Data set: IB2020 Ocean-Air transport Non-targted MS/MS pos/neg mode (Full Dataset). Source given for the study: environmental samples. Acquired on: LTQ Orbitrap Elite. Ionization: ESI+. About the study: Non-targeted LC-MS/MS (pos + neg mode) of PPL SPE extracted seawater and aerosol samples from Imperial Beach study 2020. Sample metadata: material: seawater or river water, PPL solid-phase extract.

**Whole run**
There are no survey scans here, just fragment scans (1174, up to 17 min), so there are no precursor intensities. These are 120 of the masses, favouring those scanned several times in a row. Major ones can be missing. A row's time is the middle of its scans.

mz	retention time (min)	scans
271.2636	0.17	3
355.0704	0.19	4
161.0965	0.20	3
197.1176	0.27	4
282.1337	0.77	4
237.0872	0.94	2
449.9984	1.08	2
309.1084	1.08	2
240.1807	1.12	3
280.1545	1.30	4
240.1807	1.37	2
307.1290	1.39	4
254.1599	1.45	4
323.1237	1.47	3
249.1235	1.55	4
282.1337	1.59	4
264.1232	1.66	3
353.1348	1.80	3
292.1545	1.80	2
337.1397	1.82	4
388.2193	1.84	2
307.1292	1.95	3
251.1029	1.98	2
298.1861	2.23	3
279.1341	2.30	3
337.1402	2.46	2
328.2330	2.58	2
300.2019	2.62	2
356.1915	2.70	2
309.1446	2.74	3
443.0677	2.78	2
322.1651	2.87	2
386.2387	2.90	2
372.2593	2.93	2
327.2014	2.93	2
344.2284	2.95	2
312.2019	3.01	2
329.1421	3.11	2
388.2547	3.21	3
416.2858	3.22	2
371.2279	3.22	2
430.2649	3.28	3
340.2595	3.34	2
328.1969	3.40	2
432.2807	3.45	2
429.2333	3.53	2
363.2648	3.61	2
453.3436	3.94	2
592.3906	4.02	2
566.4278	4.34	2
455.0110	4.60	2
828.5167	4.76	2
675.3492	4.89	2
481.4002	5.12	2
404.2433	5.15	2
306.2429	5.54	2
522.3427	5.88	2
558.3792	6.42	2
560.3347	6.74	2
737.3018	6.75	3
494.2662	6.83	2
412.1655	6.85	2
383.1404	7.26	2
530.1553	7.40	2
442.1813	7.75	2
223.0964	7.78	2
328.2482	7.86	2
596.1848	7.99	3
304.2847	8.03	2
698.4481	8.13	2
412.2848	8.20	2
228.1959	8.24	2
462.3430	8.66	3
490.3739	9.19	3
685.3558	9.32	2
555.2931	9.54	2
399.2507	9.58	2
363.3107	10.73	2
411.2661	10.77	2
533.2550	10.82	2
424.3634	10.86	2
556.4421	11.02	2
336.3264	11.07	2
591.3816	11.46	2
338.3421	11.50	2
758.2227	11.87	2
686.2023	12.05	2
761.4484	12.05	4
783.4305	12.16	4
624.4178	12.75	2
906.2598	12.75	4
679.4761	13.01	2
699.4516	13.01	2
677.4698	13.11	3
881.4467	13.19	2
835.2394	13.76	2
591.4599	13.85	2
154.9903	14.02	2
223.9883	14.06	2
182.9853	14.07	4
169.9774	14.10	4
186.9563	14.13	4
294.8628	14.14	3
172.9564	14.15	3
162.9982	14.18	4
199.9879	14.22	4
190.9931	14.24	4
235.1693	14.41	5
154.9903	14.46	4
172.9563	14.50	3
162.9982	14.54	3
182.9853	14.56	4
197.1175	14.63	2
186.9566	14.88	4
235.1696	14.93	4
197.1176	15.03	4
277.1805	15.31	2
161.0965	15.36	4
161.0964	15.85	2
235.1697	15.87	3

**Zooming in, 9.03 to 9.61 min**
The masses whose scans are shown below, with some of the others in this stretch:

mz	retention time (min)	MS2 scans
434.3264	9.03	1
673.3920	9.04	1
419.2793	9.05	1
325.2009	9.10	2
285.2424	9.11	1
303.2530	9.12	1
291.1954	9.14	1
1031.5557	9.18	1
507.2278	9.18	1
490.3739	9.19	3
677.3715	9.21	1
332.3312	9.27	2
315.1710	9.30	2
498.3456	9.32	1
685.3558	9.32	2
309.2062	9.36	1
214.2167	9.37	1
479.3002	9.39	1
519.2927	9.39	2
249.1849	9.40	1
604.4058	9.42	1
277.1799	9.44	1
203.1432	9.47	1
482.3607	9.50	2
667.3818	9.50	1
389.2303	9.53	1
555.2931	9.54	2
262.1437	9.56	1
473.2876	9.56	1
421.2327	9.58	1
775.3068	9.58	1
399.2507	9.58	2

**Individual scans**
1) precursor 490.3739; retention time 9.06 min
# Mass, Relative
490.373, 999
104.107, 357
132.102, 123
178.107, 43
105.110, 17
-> Likely LDGCC 16:0, CCCCCCCCCCCCCCCC(=O)OCC(O)COC(OCC[N+](C)(C)C)C(=O)[O-] or a close isomer (C26H51NO7, [M+H]+).
Annotated peaks: m/z 104.107 C5H14NO+; m/z 132.102 C6H14NO2+; m/z 178.107 C7H16NO4+; m/z 490.373 precursor

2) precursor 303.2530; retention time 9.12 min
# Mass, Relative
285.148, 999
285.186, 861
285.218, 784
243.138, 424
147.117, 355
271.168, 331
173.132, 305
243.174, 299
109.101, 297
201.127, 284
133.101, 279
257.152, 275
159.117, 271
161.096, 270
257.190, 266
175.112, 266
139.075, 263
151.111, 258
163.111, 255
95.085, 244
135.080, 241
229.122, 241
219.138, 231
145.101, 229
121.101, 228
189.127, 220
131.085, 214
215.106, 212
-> Tentative composition C17H35O4+. Another ion of the same compound would help confirm this.

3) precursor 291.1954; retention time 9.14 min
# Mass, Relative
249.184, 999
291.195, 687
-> [M+H]+ of C18H26O3, probably Octinoxate, CCCCC(CC)COC(=O)C=Cc1ccc(OC)cc1. This scan alone may not settle the call.
Ranked candidates for C18H26O3 [M+H]+: Octinoxate, CCCCC(CC)COC(=O)C=Cc1ccc(OC)cc1 0.83; COc1cc(C)c(OC(C)=O)c2c1C(C)CCC2C(C)C 0.04; not listed 0.13
Annotated peaks: m/z 249.184 C16H25O2+; m/z 291.195 precursor

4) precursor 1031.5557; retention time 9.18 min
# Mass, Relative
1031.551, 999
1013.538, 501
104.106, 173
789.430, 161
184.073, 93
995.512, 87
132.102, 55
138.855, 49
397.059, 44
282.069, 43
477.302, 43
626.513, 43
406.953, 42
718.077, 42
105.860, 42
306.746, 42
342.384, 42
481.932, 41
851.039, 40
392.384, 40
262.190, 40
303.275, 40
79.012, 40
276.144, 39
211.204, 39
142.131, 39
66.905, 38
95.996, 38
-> Fragments with one fitting formula: 132.102 C6H14NO2+, 104.106 C5H14NO+. Often a marker: 104.106 (choline); isomers are possible.

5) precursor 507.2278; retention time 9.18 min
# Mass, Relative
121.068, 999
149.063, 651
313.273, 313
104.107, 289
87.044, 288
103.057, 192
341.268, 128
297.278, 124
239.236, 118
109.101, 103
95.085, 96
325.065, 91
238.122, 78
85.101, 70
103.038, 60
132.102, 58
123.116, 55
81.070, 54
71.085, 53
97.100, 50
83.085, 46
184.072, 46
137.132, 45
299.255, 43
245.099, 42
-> Ion formula C32H31N2O4+; adduct and structure open. This scan alone may not settle the call. Much of the strong signal is not assigned to this ion.

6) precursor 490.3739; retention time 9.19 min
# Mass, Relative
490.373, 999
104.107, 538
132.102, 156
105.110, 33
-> Likely LDGCC 16:0, CCCCCCCCCCCCCCCC(=O)OCC(O)COC(OCC[N+](C)(C)C)C(=O)[O-] or a close isomer (C26H51NO7, [M+H]+).
Annotated peaks: m/z 104.107 C5H14NO+; m/z 132.102 C6H14NO2+; m/z 490.373 precursor

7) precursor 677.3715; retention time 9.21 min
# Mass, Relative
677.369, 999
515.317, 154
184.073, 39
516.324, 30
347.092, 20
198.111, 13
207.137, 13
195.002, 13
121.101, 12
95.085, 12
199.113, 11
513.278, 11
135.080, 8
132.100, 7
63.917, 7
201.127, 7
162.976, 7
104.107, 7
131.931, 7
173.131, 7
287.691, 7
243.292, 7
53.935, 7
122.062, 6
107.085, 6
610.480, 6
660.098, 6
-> Tentative composition C31H58NaO14+.
Annotated peaks: m/z 95.085 C7H11+; m/z 107.085 C8H11+; m/z 121.101 C9H13+; m/z 135.080 C9H11O+; m/z 173.131 C13H17+; m/z 201.127 C14H17O+; m/z 207.137 C13H19O2+; m/z 515.317 C25H48NaO9+; m/z 677.369 precursor

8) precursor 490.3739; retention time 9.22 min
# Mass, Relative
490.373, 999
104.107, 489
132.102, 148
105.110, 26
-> Likely LDGCC 16:0, CCCCCCCCCCCCCCCC(=O)OCC(O)COC(OCC[N+](C)(C)C)C(=O)[O-] or a close isomer (C26H51NO7, [M+H]+).
Annotated peaks: m/z 104.107 C5H14NO+; m/z 132.102 C6H14NO2+; m/z 490.373 precursor

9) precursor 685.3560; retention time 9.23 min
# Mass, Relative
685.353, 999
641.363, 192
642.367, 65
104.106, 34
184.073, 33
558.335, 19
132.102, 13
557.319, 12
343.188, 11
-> Tentative composition C36H54NaO11+. This scan alone may not settle the call.
Annotated peaks: m/z 343.188 C19H28NaO4+; m/z 641.363 C35H54NaO9+; m/z 685.353 precursor

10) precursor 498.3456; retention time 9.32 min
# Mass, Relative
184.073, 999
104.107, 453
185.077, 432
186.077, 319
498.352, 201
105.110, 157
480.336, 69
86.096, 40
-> Tentative composition C24H51NO7P+. What was isolated is the M+2 isotope of that ion.

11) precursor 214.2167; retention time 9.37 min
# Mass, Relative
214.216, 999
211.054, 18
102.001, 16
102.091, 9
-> Ion formula C13H28NO+; adduct and structure open. This scan alone may not settle the call.

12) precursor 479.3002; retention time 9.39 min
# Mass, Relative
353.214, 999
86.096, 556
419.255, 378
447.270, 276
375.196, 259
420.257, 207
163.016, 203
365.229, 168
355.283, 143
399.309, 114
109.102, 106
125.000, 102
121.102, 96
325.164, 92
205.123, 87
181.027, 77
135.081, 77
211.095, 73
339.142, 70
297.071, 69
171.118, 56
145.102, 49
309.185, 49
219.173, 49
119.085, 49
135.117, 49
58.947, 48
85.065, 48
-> Fragments with one fitting formula: 135.081 C9H11O+, 86.096 C5H12N+. Often a marker: 86.096 (leucine or isoleucine immonium); isomers are possible.

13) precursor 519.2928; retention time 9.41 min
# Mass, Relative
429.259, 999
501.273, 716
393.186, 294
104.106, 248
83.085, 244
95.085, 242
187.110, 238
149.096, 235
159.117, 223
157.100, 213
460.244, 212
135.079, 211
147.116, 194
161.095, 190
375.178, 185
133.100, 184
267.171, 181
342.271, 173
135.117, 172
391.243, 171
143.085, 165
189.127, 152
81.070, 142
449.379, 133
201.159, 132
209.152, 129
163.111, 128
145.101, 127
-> Fragments with one fitting formula: 163.111 C11H15O+, 161.095 C11H13O+, 149.096 C10H13O+, 147.116 C11H15+, 145.101 C11H13+, 143.085 C11H11+, 95.085 C7H11+, 83.085 C6H11+, 81.070 C6H9+.

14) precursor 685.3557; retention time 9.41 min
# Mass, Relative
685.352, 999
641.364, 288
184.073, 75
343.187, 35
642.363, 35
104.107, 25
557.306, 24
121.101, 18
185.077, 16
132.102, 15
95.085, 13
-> Likely formula C36H54O11 ([M+Na]+, ion C36H54NaO11+).
Annotated peaks: m/z 95.085 C7H11+; m/z 121.101 C9H13+; m/z 343.187 C19H28NaO4+; m/z 557.306 C30H46NaO8+; m/z 641.364 C35H54NaO9+; m/z 685.352 precursor

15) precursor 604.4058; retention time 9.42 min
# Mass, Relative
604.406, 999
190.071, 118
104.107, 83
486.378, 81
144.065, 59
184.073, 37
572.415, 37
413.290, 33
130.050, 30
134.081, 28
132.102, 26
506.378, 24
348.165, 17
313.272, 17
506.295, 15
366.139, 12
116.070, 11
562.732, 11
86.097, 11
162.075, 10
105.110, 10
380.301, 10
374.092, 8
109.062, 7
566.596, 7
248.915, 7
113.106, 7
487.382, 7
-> Fragments with one fitting formula: 162.075 C6H12NO4+, 144.065 C6H10NO3+, 134.081 C5H12NO3+, 130.050 C5H8NO3+, 116.070 C5H10NO2+, 104.107 C5H14NO+, 86.097 C5H12N+. Often a marker: 104.107 (choline); isomers are possible.

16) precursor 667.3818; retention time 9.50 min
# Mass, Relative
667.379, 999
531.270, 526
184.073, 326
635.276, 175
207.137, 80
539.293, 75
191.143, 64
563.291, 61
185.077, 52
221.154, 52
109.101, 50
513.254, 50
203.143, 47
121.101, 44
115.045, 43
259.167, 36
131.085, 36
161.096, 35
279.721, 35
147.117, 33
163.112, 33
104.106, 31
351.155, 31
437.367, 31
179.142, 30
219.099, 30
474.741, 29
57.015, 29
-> Fragments with one fitting formula: 163.112 C11H15O+, 147.117 C11H15+, 131.085 C10H11+, 121.101 C9H13+, 109.101 C8H13+, 104.106 C5H14NO+.

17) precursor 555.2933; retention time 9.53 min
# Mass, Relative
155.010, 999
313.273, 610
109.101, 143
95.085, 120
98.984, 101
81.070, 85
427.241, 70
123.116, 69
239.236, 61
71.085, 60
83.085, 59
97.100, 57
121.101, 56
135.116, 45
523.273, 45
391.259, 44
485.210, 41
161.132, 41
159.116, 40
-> Probably LPI 16:0, C25H49O12P, as [M+H-H2O]+.
Annotated peaks: m/z 71.085 C5H11+; m/z 81.070 C6H9+; m/z 83.085 C6H11+; m/z 95.085 C7H11+; m/z 97.100 C7H13+; m/z 98.984 H4O4P+; m/z 109.101 C8H13+; m/z 121.101 C9H13+; m/z 123.116 C9H15+; m/z 135.116 C10H15+; m/z 155.010 C3H8O5P+; m/z 159.116 C12H15+; m/z 161.132 C12H17+; m/z 239.236 C16H31O+; m/z 313.273 C19H37O3+; m/z 391.259 C20H40O5P+

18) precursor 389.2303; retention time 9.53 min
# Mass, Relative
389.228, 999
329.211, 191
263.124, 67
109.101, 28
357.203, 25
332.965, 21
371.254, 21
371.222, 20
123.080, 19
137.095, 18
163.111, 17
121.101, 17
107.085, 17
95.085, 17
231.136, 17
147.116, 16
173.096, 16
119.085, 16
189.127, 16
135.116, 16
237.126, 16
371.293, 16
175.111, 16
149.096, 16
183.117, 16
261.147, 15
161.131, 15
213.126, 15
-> Likely formula C21H34O5 ([M+Na]+, ion C21H34NaO5+).
Annotated peaks: m/z 95.085 C7H11+; m/z 107.085 C8H11+; m/z 109.101 C8H13+; m/z 119.085 C9H11+; m/z 121.101 C9H13+; m/z 123.080 C8H11O+; m/z 135.116 C10H15+; m/z 137.095 C9H13O+; m/z 147.116 C11H15+; m/z 149.096 C10H13O+; m/z 161.131 C12H17+; m/z 163.111 C11H15O+; m/z 173.096 C12H13O+; m/z 175.111 C12H15O+; m/z 183.117 C14H15+; m/z 189.127 C13H17O+; m/z 231.136 C13H20NaO2+; m/z 261.147 C16H21O3+; m/z 263.124 C13H20NaO4+; m/z 329.211 C21H29O3+; m/z 357.203 C20H30NaO4+; m/z 389.228 precursor

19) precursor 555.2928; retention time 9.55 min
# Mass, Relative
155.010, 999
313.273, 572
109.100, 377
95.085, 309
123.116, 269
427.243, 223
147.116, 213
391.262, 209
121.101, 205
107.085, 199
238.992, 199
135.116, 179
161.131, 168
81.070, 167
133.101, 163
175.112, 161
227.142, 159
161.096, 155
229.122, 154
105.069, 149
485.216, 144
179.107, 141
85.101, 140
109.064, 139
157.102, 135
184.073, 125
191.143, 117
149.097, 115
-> Tentative composition C30H44NaO8+.
Annotated peaks: m/z 81.070 C6H9+; m/z 85.101 C6H13+; m/z 95.085 C7H11+; m/z 105.069 C8H9+; m/z 107.085 C8H11+; m/z 109.064 C7H9O+; m/z 109.100 C8H13+; m/z 121.101 C9H13+; m/z 123.116 C9H15+; m/z 133.101 C10H13+; m/z 135.116 C10H15+; m/z 147.116 C11H15+; m/z 149.097 C10H13O+; m/z 161.096 C11H13O+; m/z 175.112 C12H15O+; m/z 179.107 C11H15O2+; m/z 191.143 C13H19O+; m/z 227.142 C16H19O+; m/z 229.122 C15H17O2+; m/z 313.273 C19H37O3+; m/z 391.262 C27H35O2+

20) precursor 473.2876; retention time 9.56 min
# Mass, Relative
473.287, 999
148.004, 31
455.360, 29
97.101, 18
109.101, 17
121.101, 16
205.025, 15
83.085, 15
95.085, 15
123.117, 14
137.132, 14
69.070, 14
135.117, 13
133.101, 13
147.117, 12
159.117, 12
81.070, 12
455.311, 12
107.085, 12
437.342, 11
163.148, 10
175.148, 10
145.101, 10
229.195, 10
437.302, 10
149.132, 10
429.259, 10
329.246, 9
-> Tentative composition C26H42NaO6+. Another ion of the same compound would help confirm this.
Annotated peaks: m/z 69.070 C5H9+; m/z 81.070 C6H9+; m/z 83.085 C6H11+; m/z 95.085 C7H11+; m/z 97.101 C7H13+; m/z 107.085 C8H11+; m/z 109.101 C8H13+; m/z 121.101 C9H13+; m/z 123.117 C9H15+; m/z 133.101 C10H13+; m/z 135.117 C10H15+; m/z 137.132 C10H17+; m/z 145.101 C11H13+; m/z 147.117 C11H15+; m/z 149.132 C11H17+; m/z 159.117 C12H15+; m/z 163.148 C12H19+; m/z 175.148 C13H19+; m/z 229.195 C17H25+; m/z 329.246 C22H33O2+; m/z 473.287 precursor

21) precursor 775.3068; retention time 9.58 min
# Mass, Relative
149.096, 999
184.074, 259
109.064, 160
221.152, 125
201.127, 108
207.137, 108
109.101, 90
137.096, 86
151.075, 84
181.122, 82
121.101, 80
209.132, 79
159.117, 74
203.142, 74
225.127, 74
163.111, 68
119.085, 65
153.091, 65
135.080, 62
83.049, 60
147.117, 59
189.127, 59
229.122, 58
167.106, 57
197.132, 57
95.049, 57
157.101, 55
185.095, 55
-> Fragments with one fitting formula: 167.106 C10H15O2+, 163.111 C11H15O+, 159.117 C12H15+, 157.101 C12H13+, 153.091 C9H13O2+, 151.075 C9H11O2+, 149.096 C10H13O+, 147.117 C11H15+, 137.096 C9H13O+, 135.080 C9H11O+, 121.101 C9H13+, 119.085 C9H11+, 109.101 C8H13+, 109.064 C7H9O+, 95.049 C6H7O+, 83.049 C5H7O+.

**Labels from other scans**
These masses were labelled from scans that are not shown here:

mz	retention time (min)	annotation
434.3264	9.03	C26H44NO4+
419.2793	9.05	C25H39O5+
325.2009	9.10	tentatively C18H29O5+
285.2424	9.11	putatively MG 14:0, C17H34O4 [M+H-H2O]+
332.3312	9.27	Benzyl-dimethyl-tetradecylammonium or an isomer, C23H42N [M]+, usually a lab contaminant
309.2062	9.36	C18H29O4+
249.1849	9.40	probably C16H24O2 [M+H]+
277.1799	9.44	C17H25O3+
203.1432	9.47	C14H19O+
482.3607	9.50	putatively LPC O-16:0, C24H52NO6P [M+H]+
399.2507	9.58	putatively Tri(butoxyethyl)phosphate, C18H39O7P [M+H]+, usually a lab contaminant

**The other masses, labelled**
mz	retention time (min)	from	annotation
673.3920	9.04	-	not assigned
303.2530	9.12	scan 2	tentatively C17H35O4+
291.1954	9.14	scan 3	likely Octinoxate, C18H26O3 [M+H]+, usually a lab contaminant
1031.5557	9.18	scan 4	not assigned
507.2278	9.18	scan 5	probably C32H31N2O4+ (the spectrum may be mixed)
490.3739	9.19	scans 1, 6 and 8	likely LDGCC 16:0 or an isomer, C26H51NO7 [M+H]+
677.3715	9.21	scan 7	tentatively C31H58NaO14+
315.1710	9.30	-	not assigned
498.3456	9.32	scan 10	perhaps an isotope peak of C24H51NO7P+
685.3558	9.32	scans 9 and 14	probably C36H54O11 [M+Na]+
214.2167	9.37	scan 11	probably C13H28NO+
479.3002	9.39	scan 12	not assigned
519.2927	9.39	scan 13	not assigned
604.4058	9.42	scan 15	not assigned
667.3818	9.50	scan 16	not assigned
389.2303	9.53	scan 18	probably C21H34O5 [M+Na]+
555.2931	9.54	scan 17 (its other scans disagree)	likely LPI 16:0, C25H49O12P [M+H-H2O]+
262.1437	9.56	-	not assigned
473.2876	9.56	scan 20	tentatively C26H42NaO6+
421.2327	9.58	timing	probably [M+Na]+ of the molecule that gives 399.2507 (putatively Tri(butoxyethyl)phosphate), usually a lab contaminant
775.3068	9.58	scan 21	not assigned

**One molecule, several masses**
- At 9.58 min, 2 masses probably come from one molecule, putatively Tri(butoxyethyl)phosphate (C18H39O7P), usually a lab contaminant: 399.2507 [M+H]+ and 421.2327 [M+Na]+.